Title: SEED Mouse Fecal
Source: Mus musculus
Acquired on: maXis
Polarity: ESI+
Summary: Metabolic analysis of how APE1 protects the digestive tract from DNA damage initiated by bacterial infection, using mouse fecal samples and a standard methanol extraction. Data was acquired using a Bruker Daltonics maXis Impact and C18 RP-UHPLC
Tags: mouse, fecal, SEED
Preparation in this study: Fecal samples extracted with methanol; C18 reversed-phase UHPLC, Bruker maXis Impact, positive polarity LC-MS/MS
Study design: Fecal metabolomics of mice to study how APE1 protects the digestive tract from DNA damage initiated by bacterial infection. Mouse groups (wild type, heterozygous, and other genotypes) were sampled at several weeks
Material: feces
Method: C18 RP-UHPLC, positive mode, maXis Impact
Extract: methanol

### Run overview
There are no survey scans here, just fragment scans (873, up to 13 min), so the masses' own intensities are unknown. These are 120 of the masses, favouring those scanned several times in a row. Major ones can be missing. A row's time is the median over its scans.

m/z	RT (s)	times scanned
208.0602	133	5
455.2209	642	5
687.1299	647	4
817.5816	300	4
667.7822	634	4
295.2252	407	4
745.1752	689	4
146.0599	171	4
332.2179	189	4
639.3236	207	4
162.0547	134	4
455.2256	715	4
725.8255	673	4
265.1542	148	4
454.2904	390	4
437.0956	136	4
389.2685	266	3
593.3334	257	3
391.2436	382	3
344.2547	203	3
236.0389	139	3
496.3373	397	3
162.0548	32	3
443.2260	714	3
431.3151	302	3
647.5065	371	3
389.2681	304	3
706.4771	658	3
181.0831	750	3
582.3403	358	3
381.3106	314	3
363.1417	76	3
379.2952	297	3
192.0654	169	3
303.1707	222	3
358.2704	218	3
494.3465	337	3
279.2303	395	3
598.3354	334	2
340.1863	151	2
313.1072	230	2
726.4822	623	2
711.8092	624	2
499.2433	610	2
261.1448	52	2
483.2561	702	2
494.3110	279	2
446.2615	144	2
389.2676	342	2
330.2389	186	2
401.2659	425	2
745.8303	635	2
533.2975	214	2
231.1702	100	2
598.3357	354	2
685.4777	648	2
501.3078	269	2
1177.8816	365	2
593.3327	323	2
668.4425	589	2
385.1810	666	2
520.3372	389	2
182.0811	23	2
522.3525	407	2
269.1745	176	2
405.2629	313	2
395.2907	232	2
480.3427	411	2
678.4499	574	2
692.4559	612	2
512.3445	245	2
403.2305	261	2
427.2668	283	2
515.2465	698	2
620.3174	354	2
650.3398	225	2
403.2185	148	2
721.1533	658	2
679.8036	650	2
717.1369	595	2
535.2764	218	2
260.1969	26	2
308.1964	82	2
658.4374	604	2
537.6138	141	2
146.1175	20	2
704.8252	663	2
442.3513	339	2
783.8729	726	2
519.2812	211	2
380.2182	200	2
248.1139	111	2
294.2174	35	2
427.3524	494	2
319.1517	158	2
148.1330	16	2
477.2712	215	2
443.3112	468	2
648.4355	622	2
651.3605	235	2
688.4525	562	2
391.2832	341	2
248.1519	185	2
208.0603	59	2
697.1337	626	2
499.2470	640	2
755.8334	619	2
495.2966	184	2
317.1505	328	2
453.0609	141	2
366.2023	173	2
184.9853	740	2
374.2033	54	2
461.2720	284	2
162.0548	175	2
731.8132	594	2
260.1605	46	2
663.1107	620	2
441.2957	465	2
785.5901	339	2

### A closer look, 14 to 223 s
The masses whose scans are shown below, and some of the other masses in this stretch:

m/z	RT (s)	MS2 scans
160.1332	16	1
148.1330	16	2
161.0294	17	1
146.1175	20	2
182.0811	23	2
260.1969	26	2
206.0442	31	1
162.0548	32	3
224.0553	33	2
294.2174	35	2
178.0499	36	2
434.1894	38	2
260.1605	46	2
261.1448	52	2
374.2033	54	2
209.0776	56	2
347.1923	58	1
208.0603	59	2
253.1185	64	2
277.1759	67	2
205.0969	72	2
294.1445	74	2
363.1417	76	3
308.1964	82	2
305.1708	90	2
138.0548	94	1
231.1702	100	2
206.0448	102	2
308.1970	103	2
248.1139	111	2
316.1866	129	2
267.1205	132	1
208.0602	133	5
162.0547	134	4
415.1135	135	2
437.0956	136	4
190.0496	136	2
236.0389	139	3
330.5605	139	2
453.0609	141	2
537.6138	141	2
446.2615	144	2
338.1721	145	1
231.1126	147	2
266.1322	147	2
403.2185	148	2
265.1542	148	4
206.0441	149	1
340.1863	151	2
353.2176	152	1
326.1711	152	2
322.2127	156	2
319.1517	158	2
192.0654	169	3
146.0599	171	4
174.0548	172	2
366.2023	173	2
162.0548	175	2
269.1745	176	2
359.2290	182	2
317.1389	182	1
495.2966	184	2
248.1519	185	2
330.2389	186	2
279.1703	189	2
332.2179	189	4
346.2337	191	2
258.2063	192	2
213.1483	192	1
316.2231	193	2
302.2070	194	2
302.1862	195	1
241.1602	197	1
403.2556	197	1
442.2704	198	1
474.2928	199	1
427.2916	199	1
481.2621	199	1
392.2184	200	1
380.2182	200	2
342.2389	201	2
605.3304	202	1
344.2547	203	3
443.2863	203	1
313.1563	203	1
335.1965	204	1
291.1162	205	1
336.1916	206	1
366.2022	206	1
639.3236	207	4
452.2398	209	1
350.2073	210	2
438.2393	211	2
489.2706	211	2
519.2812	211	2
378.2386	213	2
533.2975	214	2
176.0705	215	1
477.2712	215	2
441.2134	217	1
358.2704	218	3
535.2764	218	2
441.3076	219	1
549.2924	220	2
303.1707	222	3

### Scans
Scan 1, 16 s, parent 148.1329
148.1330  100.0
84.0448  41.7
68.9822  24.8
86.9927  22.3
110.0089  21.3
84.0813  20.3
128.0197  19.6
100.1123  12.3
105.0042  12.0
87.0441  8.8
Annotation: Best ion formula, uncertain: C7H18NO2+. This spectrum alone may not be enough to confirm it. Much of the strong signal is not assigned to this ion.

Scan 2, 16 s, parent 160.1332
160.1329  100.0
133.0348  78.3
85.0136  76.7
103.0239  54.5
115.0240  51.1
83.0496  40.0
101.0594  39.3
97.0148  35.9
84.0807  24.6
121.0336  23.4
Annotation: Best ion formula, uncertain: C8H18NO2+. Much of the strong signal is not assigned to this ion.

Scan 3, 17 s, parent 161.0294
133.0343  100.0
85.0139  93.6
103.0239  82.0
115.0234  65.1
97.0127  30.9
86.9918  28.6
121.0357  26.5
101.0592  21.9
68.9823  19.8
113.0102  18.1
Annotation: Mass differences fit CO to 133.0343, CH2O2 to 115.0234, CH2O2 + H2O to 97.0127.

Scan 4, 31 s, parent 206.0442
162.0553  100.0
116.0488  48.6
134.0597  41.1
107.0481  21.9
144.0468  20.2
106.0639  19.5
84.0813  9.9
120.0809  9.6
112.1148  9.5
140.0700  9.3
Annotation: C10H8NO4+; most likely C10H7NO4 as [M+H]+. No structure assigned.
Fragment ions:
- 106.0639: C7H8N+
- 107.0481: C7H7O+
- 116.0488: C8H6N+
- 134.0597: C8H8NO+
- 162.0553: C9H8NO2+

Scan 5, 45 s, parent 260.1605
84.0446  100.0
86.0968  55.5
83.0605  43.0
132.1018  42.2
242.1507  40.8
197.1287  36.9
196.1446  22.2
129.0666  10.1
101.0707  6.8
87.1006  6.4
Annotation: C11H22N3O4+; most likely C11H21N3O4 as [M+H]+. No structure assigned. Class: Carboxylic acids and derivatives.
Chance of each structure for C11H21N3O4 [M+H]+:
- 10% Gln-Ile, CCC(C)C(NC(=O)C(N)CCC(N)=O)C(=O)O
- 6% Gln-Leu, CC(C)CC(NC(=O)C(N)CCC(N)=O)C(=O)O
- 84% none of these
Fragment ions:
- 83.0605: C4H7N2+
- 84.0446: C4H6NO+
- 86.0968: C5H12N+
- 101.0707: C4H9N2O+
- 129.0666: C5H9N2O2+
- 132.1018: C6H14NO2+
- 196.1446: C10H18N3O+
- 197.1287: C10H17N2O2+
- 242.1507: C11H20N3O3+

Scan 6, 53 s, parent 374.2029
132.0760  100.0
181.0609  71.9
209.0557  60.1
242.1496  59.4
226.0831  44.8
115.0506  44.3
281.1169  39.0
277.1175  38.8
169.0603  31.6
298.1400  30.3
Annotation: C15H28N5O6+; most likely C15H27N5O6 as [M+H]+. No structure assigned.
Chance of each structure for C15H27N5O6 [M+H]+:
- 30% Asn-Gln-Leu, CC(C)CC(NC(=O)C(CCC(N)=O)NC(=O)C(N)CC(N)=O)C(=O)O
- 10% Asn-Gln-Ile, CCC(C)C(NC(=O)C(CCC(N)=O)NC(=O)C(N)CC(N)=O)C(=O)O
- 60% none of these
Fragment ions:
- 115.0506: C4H7N2O2+
- 132.0760: C4H10N3O2+
- 169.0603: C7H9N2O3+
- 181.0609: C8H9N2O3+
- 242.1496: C11H20N3O3+
- 277.1175: C14H17N2O4+

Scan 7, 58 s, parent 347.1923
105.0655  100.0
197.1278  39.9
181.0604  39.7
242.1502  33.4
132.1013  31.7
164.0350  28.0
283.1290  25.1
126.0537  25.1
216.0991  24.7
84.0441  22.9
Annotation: C14H27N4O6+; most likely C14H26N4O6 as [M+H]+. No structure assigned. Class: Carboxylic acids and derivatives.
Chance of each structure for C14H26N4O6 [M+H]+:
- 11% Ser-Gln-Leu, CC(C)CC(NC(=O)C(CCC(N)=O)NC(=O)C(N)CO)C(=O)O
- 5% Ser-Gln-Ile, CCC(C)C(NC(=O)C(CCC(N)=O)NC(=O)C(N)CO)C(=O)O
- 84% none of these
Fragment ions:
- 84.0441: C4H6NO+
- 105.0655: C3H9N2O2+
- 126.0537: C6H8NO2+
- 132.1013: C6H14NO2+
- 164.0350: C8H6NO3+
- 181.0604: C8H9N2O3+
- 197.1278: C10H17N2O2+
- 242.1502: C11H20N3O3+
- 283.1290: C13H19N2O5+

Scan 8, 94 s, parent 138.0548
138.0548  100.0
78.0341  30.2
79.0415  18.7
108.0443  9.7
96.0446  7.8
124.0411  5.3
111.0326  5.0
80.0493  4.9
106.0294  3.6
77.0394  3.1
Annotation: C7H7NO2, [M+H]+: Methyl nicotinate or an isomer (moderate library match). COC(=O)c1cccnc1. Class: Organoheterocyclic compounds / Pyridines and derivatives.
Fragment ions:
- 78.0341: C5H4N+
- 80.0493: C5H6N+
- 106.0294: C6H4NO+
- 108.0443: C6H6NO+
- 138.0548: C7H8NO2+ (precursor)

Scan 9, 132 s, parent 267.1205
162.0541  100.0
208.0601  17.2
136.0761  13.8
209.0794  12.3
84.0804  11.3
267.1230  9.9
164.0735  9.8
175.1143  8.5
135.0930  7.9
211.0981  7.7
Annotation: Low-mass fragments fit 136.0761 C8H10NO+, 84.0804 C5H10N+.

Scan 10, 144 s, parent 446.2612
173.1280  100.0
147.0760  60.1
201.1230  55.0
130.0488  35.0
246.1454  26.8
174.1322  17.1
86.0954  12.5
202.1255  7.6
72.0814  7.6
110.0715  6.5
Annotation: C19H36N5O7+; most likely C19H35N5O7 as [M+H]+. No structure assigned.
Fragment ions:
- 72.0814: C4H10N+
- 86.0954: C5H12N+
- 110.0715: C5H8N3+
- 130.0488: C5H8NO3+
- 147.0760: C5H11N2O3+
- 173.1280: C8H17N2O2+
- 201.1230: C9H17N2O3+

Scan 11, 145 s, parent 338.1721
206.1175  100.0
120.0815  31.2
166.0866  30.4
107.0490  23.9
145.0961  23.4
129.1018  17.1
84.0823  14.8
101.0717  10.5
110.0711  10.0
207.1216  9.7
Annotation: C16H24N3O5+; most likely C16H23N3O5 as [M+H]+. No structure assigned.
Fragment ions:
- 101.0717: C4H9N2O+
- 107.0490: C7H7O+
- 110.0711: C5H8N3+
- 120.0815: C8H10N+
- 129.1018: C6H13N2O+
- 145.0961: C6H13N2O2+
- 166.0866: C9H12NO2+
- 206.1175: C12H16NO2+

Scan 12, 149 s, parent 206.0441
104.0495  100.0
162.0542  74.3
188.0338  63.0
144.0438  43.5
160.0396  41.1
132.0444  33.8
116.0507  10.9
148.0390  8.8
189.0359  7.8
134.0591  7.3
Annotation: C10H8NO4+; most likely C10H7NO4 as [M+H]+. No structure assigned.
Fragment ions:
- 104.0495: C7H6N+
- 132.0444: C8H6NO+
- 134.0591: C8H8NO+
- 144.0438: C9H6NO+
- 148.0390: C8H6NO2+
- 160.0396: C9H6NO2+
- 162.0542: C9H8NO2+
- 188.0338: C10H6NO3+

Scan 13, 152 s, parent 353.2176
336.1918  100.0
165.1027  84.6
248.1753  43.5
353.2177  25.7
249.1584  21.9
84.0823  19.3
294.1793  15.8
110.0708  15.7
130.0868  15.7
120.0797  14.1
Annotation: Best ion formula, uncertain: C17H29N4O4+.
Fragment ions:
- 110.0708: C5H8N3+
- 120.0797: C8H10N+
- 130.0868: C6H12NO2+
- 165.1027: C9H13N2O+
- 248.1753: C14H22N3O+
- 249.1584: C14H21N2O2+
- 294.1793: C15H24N3O3+
- 336.1918: C17H26N3O4+
- 353.2177: C17H29N4O4+ (precursor)

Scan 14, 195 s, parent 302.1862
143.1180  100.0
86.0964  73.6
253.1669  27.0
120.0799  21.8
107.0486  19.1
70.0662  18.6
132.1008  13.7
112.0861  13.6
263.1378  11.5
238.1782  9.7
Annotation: Tentative formulas, best first: C17H24N3O2+ 0.54. If right, neutral C17H23N3O2, [M+H]+. If C17H24N3O2+: peaks explained: 143.1180 C7H15N2O+, 132.1008 C6H14NO2+, 120.0799 C8H10N+, 112.0861 C5H10N3+, 107.0486 C7H7O+, 86.0964 C5H12N+, 70.0662 C4H8N+.

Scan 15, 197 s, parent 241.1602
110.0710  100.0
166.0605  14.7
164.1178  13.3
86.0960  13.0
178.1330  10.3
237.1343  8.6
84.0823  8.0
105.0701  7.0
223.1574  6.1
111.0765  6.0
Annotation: Low-mass fragments fit 105.0701 C8H9+.

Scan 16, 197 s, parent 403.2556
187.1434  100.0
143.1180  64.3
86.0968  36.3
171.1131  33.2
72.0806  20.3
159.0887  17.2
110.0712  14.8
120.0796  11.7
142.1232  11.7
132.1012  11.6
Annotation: C18H35N4O6+; most likely C18H34N4O6 as [M+H]+. No structure assigned. A better scan would help confirm this.
Fragment ions:
- 72.0806: C4H10N+
- 86.0968: C5H12N+
- 110.0712: C5H8N3+
- 120.0796: C8H10N+
- 132.1012: C6H14NO2+
- 142.1232: C8H16NO+
- 143.1180: C7H15N2O+
- 171.1131: C8H15N2O2+
- 187.1434: C9H19N2O2+

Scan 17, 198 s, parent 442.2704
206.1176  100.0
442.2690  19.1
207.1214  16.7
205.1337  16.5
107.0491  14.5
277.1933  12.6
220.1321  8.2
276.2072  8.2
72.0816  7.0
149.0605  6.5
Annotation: C25H36N3O4+; most likely C25H35N3O4 as [M+H]+. No structure assigned. Class: Phenols.
Chance of each structure for C25H35N3O4 [M+H]+:
- 11% NCCCCN(CCCNC(=O)CCc1ccc(O)cc1)C(=O)CCc1ccc(O)cc1 (in silico)
- 5% O=C(CCc1ccc(O)cc1)NCCCCNCCCNC(=O)CCc1ccc(O)cc1 (in silico)
- 84% none of these
Fragment ions:
- 72.0816: C4H10N+
- 107.0491: C7H7O+
- 149.0605: C9H9O2+
- 205.1337: C12H17N2O+
- 206.1176: C12H16NO2+
- 220.1321: C13H18NO2+
- 276.2072: C16H26N3O+
- 277.1933: C21H25+
- 442.2690: C25H36N3O4+ (precursor)

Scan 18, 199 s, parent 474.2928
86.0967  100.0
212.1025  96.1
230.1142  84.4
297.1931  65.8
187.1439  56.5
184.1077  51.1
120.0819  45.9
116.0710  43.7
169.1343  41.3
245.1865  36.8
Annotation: C21H40N5O7+; most likely C21H39N5O7 as [M+H]+. No structure assigned.
Fragment ions:
- 86.0967: C5H12N+
- 116.0710: C5H10NO2+
- 169.1343: C9H17N2O+
- 184.1077: C8H14N3O2+
- 187.1439: C9H19N2O2+
- 212.1025: C9H14N3O3+
- 245.1865: C12H25N2O3+

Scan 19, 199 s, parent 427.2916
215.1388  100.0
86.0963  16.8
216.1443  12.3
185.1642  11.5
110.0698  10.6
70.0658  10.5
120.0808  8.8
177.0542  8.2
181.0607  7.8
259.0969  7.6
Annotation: C21H39N4O5+; most likely C21H38N4O5 as [M+H]+. No structure assigned. A better scan would help confirm this.
Chance of each structure for C21H38N4O5 [M+H]+:
- 12% CC(C)CC(NC(=O)C(N)C(C)C)C(=O)N1CCCC1C(=O)NC(C(=O)O)C(C)C
- 5% CCC(C)C(NC(=O)C(N)C(C)C)C(=O)N1CCCC1C(=O)NC(C(=O)O)C(C)C (in silico)
- 83% none of these
Fragment ions:
- 70.0658: C4H8N+
- 86.0963: C5H12N+
- 110.0698: C5H8N3+
- 120.0808: C8H10N+
- 177.0542: C10H9O3+
- 181.0607: C8H9N2O3+
- 185.1642: C10H21N2O+
- 215.1388: C10H19N2O3+

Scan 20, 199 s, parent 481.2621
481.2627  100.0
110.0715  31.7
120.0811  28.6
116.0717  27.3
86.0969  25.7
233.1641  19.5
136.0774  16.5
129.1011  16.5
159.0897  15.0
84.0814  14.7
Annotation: Low-mass fragments fit 120.0811 C8H10N+, 86.0969 C5H12N+, 84.0814 C5H10N+. Commonly read as 120.0811 (phenylalanine immonium), 86.0969 (leucine or isoleucine immonium), 84.0814 (lysine or pipecolate immonium), though other structures fit.

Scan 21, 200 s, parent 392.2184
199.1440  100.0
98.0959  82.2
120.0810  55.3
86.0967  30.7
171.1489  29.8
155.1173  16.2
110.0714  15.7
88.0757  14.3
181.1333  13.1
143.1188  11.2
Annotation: Low-mass fragments fit 120.0810 C8H10N+, 98.0959 C6H12N+, 88.0757 C4H10NO+, 86.0967 C5H12N+. Commonly read as 120.0810 (phenylalanine immonium), 86.0967 (leucine or isoleucine immonium), though other structures fit. Tentative formulas, best first: C20H30N3O5+ 0.10.

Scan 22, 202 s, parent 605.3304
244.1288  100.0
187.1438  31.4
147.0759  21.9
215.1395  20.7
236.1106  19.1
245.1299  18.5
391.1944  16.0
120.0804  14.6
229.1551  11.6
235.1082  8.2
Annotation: C29H45N6O8+; most likely C29H44N6O8 as [M+H]+. No structure assigned. Class: Polypeptides. A better scan would help confirm this.
Fragment ions:
- 120.0804: C8H10N+
- 147.0759: C5H11N2O3+
- 187.1438: C9H19N2O2+
- 215.1395: C10H19N2O3+
- 229.1551: C11H21N2O3+
- 235.1082: C12H15N2O3+
- 244.1288: C10H18N3O4+

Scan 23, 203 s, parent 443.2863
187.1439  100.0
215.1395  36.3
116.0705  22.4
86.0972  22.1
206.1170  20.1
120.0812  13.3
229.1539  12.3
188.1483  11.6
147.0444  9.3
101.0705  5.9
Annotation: Best ion formula, uncertain: C21H39N4O6+.
Fragment ions:
- 86.0972: C5H12N+
- 101.0705: C4H9N2O+
- 116.0705: C5H10NO2+
- 120.0812: C8H10N+
- 147.0444: C9H7O2+
- 187.1439: C9H19N2O2+
- 206.1170: C12H16NO2+
- 215.1395: C10H19N2O3+
- 229.1539: C11H21N2O3+

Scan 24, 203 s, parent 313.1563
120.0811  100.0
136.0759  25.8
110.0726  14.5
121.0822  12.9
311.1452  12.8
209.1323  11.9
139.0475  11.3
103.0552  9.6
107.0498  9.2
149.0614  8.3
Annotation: [M+H]+ of C18H20N2O3; probably Phe-Phe, NC(Cc1ccccc1)C(=O)NC(Cc1ccccc1)C(=O)O or a near isomer. A better scan would help confirm this.
Fragment ions:
- 107.0498: C7H7O+
- 120.0811: C8H10N+
- 136.0759: C8H10NO+
- 209.1323: C16H17+

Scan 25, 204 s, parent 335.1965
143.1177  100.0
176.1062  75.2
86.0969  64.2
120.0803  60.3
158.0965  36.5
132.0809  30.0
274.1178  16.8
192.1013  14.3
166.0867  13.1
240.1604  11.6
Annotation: Best ion formula, uncertain: C18H27N2O4+.
Chance of each structure for C18H26N2O4 [M+H]+:
- 6% CCC(=O)c1ccc(CC(N)C(=O)NC(CC(C)C)C(=O)O)cc1
- 6% COC(=O)C(Cc1ccccc1)NC(=O)C(CC(C)C)NC(C)=O
- 88% none of these
Fragment ions:
- 86.0969: C5H12N+
- 120.0803: C8H10N+
- 132.0809: C9H10N+
- 143.1177: C7H15N2O+
- 158.0965: C11H12N+
- 166.0867: C9H12NO2+
- 176.1062: C11H14NO+
- 192.1013: C11H14NO2+
- 240.1604: C13H22NO3+

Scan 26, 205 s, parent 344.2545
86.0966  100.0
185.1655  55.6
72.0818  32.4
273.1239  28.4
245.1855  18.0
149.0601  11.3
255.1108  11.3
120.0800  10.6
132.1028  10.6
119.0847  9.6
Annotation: Best ion formula, uncertain: C17H34N3O4+.
Chance of each structure for C17H33N3O4 [M+H]+:
- 15% Leu-Val-Ile, CCC(C)C(NC(=O)C(NC(=O)C(N)CC(C)C)C(C)C)C(=O)O
- 6% Leu-Val-Leu, CC(C)CC(N)C(=O)NC(C(=O)NC(CC(C)C)C(=O)O)C(C)C
- 6% Val-Ile-Leu, CCC(C)C(NC(=O)C(N)C(C)C)C(=O)NC(CC(C)C)C(=O)O
- 4% CCCC(N)C(=O)NC(C(=O)NC(C(=O)O)C(C)CC)C(C)CC (in silico)
- 69% none of these
Fragment ions:
- 72.0818: C4H10N+
- 86.0966: C5H12N+
- 119.0847: C9H11+
- 120.0800: C8H10N+
- 149.0601: C9H9O2+
- 185.1655: C10H21N2O+
- 245.1855: C12H25N2O3+

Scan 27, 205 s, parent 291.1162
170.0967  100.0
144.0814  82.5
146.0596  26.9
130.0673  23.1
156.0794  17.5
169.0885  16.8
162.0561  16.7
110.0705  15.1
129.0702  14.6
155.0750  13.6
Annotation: C15H19N2O2S+; most likely C15H18N2O2S as [M+H]+. No structure assigned.
Chance of each structure for C15H18N2O2S [M+H]+:
- 18% CSCCC1NC(C(=O)O)Cc2c1[nH]c1ccccc21 (in silico)
- 82% none of these
Fragment ions:
- 129.0702: C10H9+
- 130.0673: C6H12NS+
- 144.0814: C10H10N+
- 146.0596: C9H8NO+
- 156.0794: C11H10N+
- 170.0967: C12H12N+

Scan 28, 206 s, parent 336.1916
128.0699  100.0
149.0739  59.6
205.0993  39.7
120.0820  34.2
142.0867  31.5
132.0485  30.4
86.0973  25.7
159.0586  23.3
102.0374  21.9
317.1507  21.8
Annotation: [M+H]+ of C17H25N3O4; a weak lead is Gly-Leu-Phe, CC(C)CC(NC(=O)CN)C(=O)NC(Cc1ccccc1)C(=O)O or something close to it. A better scan would help confirm this.
Chance of each structure for C17H25N3O4 [M+H]+:
- 27% Gly-Leu-Phe, CC(C)CC(NC(=O)CN)C(=O)NC(Cc1ccccc1)C(=O)O
- 9% Leu-Gly-Phe, CC(C)CC(N)C(=O)NCC(=O)NC(Cc1ccccc1)C(=O)O
- 8% Gly-Ile-Phe, CCC(C)C(NC(=O)CN)C(=O)NC(Cc1ccccc1)C(=O)O
- 4% Val-Ala-Phe, CC(NC(=O)C(N)C(C)C)C(=O)NC(Cc1ccccc1)C(=O)O
- 52% none of these
Fragment ions:
- 86.0973: C5H12N+
- 128.0699: C6H10NO2+
- 142.0867: C7H12NO2+
- 205.0993: C16H13+

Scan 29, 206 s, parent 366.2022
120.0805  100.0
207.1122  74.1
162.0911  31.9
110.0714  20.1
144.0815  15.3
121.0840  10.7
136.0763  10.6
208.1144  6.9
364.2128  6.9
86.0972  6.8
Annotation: C18H28N3O5+; most likely C18H27N3O5 as [M+H]+. No structure assigned.
Chance of each structure for C18H27N3O5 [M+H]+:
- 23% Ser-Phe-Leu, CC(C)CC(NC(=O)C(Cc1ccccc1)NC(=O)C(N)CO)C(=O)O
- 15% Ser-Phe-Ile, CCC(C)C(NC(=O)C(Cc1ccccc1)NC(=O)C(N)CO)C(=O)O
- 62% none of these
Fragment ions:
- 86.0972: C5H12N+
- 110.0714: C5H8N3+
- 120.0805: C8H10N+
- 136.0763: C8H10NO+
- 144.0815: C10H10N+
- 162.0911: C10H12NO+
- 207.1122: C11H15N2O2+

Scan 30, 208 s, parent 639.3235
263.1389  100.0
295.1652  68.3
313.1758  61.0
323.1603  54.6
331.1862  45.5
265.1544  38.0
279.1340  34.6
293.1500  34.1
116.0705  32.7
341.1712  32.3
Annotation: Best ion formula, uncertain: C30H47N4O11+.
Chance of each structure for C30H46N4O11 [M+H]+:
- 14% CC(C)CC(NC(=O)C(NCC(=O)C(O)C(O)C(O)CO)C(C)O)C(=O)NC(Cc1ccccc1)C(=O)N1CCCC1C(=O)O (in silico)
- 86% none of these
Fragment ions:
- 116.0705: C5H10NO2+
- 263.1389: C14H19N2O3+
- 265.1544: C14H21N2O3+
- 279.1340: C14H19N2O4+
- 293.1500: C15H21N2O4+
- 295.1652: C15H23N2O4+
- 313.1758: C15H25N2O5+
- 331.1862: C15H27N2O6+

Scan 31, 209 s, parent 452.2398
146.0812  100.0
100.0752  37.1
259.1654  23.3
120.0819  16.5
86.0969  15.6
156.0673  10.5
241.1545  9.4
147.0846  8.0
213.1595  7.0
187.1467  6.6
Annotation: C22H34N3O7+; most likely C22H33N3O7 as [M+H]+. No structure assigned. Class: Carboxylic acids and derivatives.
Fragment ions:
- 86.0969: C5H12N+
- 100.0752: C5H10NO+
- 146.0812: C6H12NO3+
- 187.1467: C14H19+
- 213.1595: C11H21N2O2+
- 241.1545: C12H21N2O3+
- 259.1654: C12H23N2O4+

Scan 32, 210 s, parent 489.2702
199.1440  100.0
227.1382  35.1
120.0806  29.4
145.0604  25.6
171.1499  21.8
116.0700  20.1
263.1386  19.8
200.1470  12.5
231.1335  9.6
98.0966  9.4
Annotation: Best ion formula, uncertain: C25H37N4O6+.
Fragment ions:
- 98.0966: C6H12N+
- 116.0700: C5H10NO2+
- 120.0806: C8H10N+
- 145.0604: C5H9N2O3+
- 171.1499: C9H19N2O+
- 199.1440: C10H19N2O2+
- 227.1382: C11H19N2O3+
- 231.1335: C10H19N2O4+
- 263.1386: C14H19N2O3+

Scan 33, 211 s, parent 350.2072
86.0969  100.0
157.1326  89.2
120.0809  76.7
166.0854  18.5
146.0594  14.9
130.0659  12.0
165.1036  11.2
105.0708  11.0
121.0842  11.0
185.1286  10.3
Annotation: [M+H]+ of C18H27N3O4; a weak lead is Ala-Leu-Phe, CC(C)CC(NC(=O)C(C)N)C(=O)NC(Cc1ccccc1)C(=O)O or something close to it.
Chance of each structure for C18H27N3O4 [M+H]+:
- 6% Ala-Leu-Phe, CC(C)CC(NC(=O)C(C)N)C(=O)NC(Cc1ccccc1)C(=O)O
- 5% Ala-Ile-Phe, CCC(C)C(NC(=O)C(C)N)C(=O)NC(Cc1ccccc1)C(=O)O
- 5% Ala-Phe-Leu, CC(C)CC(NC(=O)C(Cc1ccccc1)NC(=O)C(C)N)C(=O)O
- 4% Leu-Ala-Phe, CC(C)CC(N)C(=O)NC(C)C(=O)NC(Cc1ccccc1)C(=O)O
- 80% none of these
Fragment ions:
- 86.0969: C5H12N+
- 105.0708: C8H9+
- 120.0809: C8H10N+
- 130.0659: C9H8N+
- 146.0594: C9H8NO+
- 157.1326: C8H17N2O+
- 166.0854: C9H12NO2+
- 185.1286: C9H17N2O2+

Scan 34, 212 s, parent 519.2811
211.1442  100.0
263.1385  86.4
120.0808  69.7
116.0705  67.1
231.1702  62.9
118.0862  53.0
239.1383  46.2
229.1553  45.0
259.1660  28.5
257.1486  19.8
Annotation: C26H39N4O7+; most likely C26H38N4O7 as [M+H]+. No structure assigned. Class: Carboxylic acids and derivatives.
Fragment ions:
- 116.0705: C5H10NO2+
- 118.0862: C5H12NO2+
- 120.0808: C8H10N+
- 211.1442: C11H19N2O2+
- 229.1553: C11H21N2O3+
- 231.1702: C11H23N2O3+
- 239.1383: C12H19N2O3+
- 257.1486: C12H21N2O4+
- 259.1660: C12H23N2O4+
- 263.1385: C14H19N2O3+

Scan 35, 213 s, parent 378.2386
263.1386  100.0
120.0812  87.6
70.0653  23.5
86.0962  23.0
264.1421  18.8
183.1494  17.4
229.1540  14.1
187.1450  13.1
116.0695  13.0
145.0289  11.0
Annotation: Best ion formula, uncertain: C20H32N3O4+.
Chance of each structure for C20H31N3O4 [M+H]+:
- 10% Leu-Val-Phe, CC(C)CC(N)C(=O)NC(C(=O)NC(Cc1ccccc1)C(=O)O)C(C)C
- 4% Leu-Phe-Val, CC(C)CC(N)C(=O)NC(Cc1ccccc1)C(=O)NC(C(=O)O)C(C)C
- 86% none of these
Fragment ions:
- 70.0653: C4H8N+
- 86.0962: C5H12N+
- 116.0695: C5H10NO2+
- 120.0812: C8H10N+
- 145.0289: C9H5O2+
- 183.1494: C10H19N2O+
- 187.1450: C9H19N2O2+
- 229.1540: C11H21N2O3+
- 263.1386: C14H19N2O3+

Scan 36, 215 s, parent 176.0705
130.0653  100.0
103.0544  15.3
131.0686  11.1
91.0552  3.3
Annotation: Likely Indole-3-acetic acid, O=C(O)Cc1c[nH]c2ccccc12 (C10H9NO2, [M+H]+).
Chance of each structure for C10H9NO2 [M+H]+:
- 71% Indole-3-acetic acid, O=C(O)Cc1c[nH]c2ccccc12
- 29% none of these
Fragment ions:
- 103.0544: C8H7+
- 130.0653: C9H8N+ indolylmethyl (quinolinium)

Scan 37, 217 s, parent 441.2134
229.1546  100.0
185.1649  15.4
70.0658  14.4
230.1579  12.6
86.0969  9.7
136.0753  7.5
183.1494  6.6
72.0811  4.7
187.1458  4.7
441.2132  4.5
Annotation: Low-mass fragments fit 86.0969 C5H12N+, 70.0658 C4H8N+.

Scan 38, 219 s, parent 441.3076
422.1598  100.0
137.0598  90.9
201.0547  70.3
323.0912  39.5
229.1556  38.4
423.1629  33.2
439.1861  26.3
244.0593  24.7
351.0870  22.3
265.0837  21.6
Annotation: C22H41N4O5+; most likely C22H40N4O5 as [M+H]+. No structure assigned. Much of the strong signal is not assigned to this ion.

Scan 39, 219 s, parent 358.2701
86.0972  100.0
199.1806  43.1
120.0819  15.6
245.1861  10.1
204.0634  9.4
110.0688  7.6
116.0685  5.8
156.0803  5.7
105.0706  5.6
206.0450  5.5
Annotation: C18H36N3O4+; most likely C18H35N3O4 as [M+H]+. No structure assigned. A better scan would help confirm this.
Chance of each structure for C18H35N3O4 [M+H]+:
- 12% Leu-leu-leu, CC(C)CC(N)C(=O)NC(CC(C)C)C(=O)NC(CC(C)C)C(=O)O
- 3% Leu-Leu-Ile, CCC(C)C(NC(=O)C(CC(C)C)NC(=O)C(N)CC(C)C)C(=O)O
- 3% Ile-Ile-Ile, CCC(C)C(N)C(=O)NC(C(=O)NC(C(=O)O)C(C)CC)C(C)CC
- 82% none of these
Fragment ions:
- 86.0972: C5H12N+
- 105.0706: C8H9+
- 156.0803: C11H10N+
- 199.1806: C11H23N2O+
- 245.1861: C12H25N2O3+

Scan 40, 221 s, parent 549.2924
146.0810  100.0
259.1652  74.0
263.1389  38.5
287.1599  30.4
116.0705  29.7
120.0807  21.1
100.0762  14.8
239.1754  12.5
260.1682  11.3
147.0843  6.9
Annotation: Best ion formula, uncertain: C27H41N4O8+.
Fragment ions:
- 100.0762: C5H10NO+
- 116.0705: C5H10NO2+
- 120.0807: C8H10N+
- 146.0810: C6H12NO3+
- 239.1754: C13H23N2O2+
- 259.1652: C12H23N2O4+
- 263.1389: C14H19N2O3+
- 287.1599: C13H23N2O5+

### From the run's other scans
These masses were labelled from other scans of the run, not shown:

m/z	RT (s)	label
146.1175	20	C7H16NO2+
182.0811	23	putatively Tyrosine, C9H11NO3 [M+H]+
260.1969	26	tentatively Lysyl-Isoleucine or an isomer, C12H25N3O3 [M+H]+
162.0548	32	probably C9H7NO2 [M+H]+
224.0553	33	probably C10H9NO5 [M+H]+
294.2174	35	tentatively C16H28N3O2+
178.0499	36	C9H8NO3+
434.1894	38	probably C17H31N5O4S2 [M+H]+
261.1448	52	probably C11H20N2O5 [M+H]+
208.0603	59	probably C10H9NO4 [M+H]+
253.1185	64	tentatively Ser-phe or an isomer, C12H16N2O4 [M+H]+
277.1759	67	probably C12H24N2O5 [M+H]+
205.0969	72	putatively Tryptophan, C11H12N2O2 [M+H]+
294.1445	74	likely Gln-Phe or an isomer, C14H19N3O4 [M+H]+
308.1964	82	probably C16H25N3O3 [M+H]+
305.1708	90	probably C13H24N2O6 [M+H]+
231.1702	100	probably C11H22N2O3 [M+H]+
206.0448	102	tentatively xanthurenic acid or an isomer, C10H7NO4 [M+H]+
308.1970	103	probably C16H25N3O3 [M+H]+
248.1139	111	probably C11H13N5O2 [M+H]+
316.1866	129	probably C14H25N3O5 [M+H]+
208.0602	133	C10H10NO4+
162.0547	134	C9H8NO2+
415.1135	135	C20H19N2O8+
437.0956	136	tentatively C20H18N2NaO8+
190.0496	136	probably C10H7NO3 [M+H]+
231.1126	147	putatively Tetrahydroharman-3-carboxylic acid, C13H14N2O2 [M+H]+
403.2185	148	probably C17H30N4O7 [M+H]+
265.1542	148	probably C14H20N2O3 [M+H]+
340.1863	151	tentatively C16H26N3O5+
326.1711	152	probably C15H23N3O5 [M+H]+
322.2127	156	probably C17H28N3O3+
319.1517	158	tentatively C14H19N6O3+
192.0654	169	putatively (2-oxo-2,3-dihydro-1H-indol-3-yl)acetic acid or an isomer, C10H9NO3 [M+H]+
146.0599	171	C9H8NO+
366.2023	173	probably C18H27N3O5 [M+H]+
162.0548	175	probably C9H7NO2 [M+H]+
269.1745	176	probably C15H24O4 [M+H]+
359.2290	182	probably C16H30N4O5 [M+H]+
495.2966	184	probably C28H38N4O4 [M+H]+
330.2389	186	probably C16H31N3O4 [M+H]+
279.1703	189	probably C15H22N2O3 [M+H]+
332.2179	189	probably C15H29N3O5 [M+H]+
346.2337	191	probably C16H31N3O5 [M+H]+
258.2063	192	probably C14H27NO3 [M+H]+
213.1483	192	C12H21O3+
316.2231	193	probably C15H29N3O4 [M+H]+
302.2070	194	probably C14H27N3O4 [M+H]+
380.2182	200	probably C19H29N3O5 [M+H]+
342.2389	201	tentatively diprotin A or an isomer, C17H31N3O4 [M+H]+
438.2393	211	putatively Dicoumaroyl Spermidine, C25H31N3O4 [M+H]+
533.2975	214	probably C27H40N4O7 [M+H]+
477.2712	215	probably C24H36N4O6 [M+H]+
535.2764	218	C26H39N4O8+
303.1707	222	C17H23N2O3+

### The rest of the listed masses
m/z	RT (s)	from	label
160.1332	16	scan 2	tentatively C8H18NO2+ (the spectrum may be mixed)
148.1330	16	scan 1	tentatively C7H18NO2+ (the spectrum may be mixed)
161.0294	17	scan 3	unassigned
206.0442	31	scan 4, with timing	probably [M+H-H2O]+ of the molecule that gives 224.0553 (C10H9NO5)
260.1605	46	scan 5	probably C11H21N3O4 [M+H]+
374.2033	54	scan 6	probably C15H27N5O6 [M+H]+
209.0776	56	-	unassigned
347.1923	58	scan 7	probably C14H26N4O6 [M+H]+
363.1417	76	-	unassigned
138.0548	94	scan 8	tentatively Methyl nicotinate or an isomer, C7H7NO2 [M+H]+
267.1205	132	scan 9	unassigned
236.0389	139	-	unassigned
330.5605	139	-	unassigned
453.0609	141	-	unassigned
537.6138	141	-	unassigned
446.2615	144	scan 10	probably C19H35N5O7 [M+H]+
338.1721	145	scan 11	probably C16H23N3O5 [M+H]+
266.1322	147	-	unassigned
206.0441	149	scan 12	probably C10H7NO4 [M+H]+
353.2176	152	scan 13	tentatively C17H29N4O4+
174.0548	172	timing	probably [M+H-H2O]+ of the molecule that gives 192.0654 (putatively (2-oxo-2,3-dihydro-1H-indol-3-yl)acetic acid or an isomer)
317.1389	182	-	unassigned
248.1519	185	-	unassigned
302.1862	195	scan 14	unassigned
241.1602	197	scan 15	unassigned
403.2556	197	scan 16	probably C18H34N4O6 [M+H]+
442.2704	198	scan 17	probably C25H35N3O4 [M+H]+
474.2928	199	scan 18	probably C21H39N5O7 [M+H]+
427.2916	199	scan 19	probably C21H38N4O5 [M+H]+
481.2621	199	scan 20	unassigned
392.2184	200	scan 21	unassigned
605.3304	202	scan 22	probably C29H44N6O8 [M+H]+
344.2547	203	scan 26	tentatively C17H34N3O4+
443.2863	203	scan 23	tentatively C21H39N4O6+
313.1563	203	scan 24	likely Phe-Phe or an isomer, C18H20N2O3 [M+H]+
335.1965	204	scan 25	tentatively C18H27N2O4+
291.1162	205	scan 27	probably C15H18N2O2S [M+H]+
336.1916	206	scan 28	tentatively Gly-Leu-Phe or an isomer, C17H25N3O4 [M+H]+
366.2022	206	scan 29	probably C18H27N3O5 [M+H]+
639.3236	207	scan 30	tentatively C30H47N4O11+
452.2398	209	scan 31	probably C22H33N3O7 [M+H]+
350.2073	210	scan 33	tentatively Ala-Leu-Phe or an isomer, C18H27N3O4 [M+H]+
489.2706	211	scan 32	tentatively C25H37N4O6+
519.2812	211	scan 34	probably C26H38N4O7 [M+H]+
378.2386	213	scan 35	tentatively C20H32N3O4+
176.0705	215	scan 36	likely Indole-3-acetic acid, C10H9NO2 [M+H]+
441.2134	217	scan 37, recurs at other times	unassigned (perhaps background, or a peak's tail)
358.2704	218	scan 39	probably C18H35N3O4 [M+H]+
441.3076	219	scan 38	probably C22H40N4O5 [M+H]+ (the spectrum may be mixed)
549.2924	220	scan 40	tentatively C27H41N4O8+

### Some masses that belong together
- At 33 s, 2 masses probably come from one molecule, C10H9NO5: 224.0553 [M+H]+ and 206.0442 [M+H-H2O]+.
- At 169 s, 2 masses probably come from one molecule, putatively (2-oxo-2,3-dihydro-1H-indol-3-yl)acetic acid or an isomer (C10H9NO3): 192.0654 [M+H]+ and 174.0548 [M+H-H2O]+.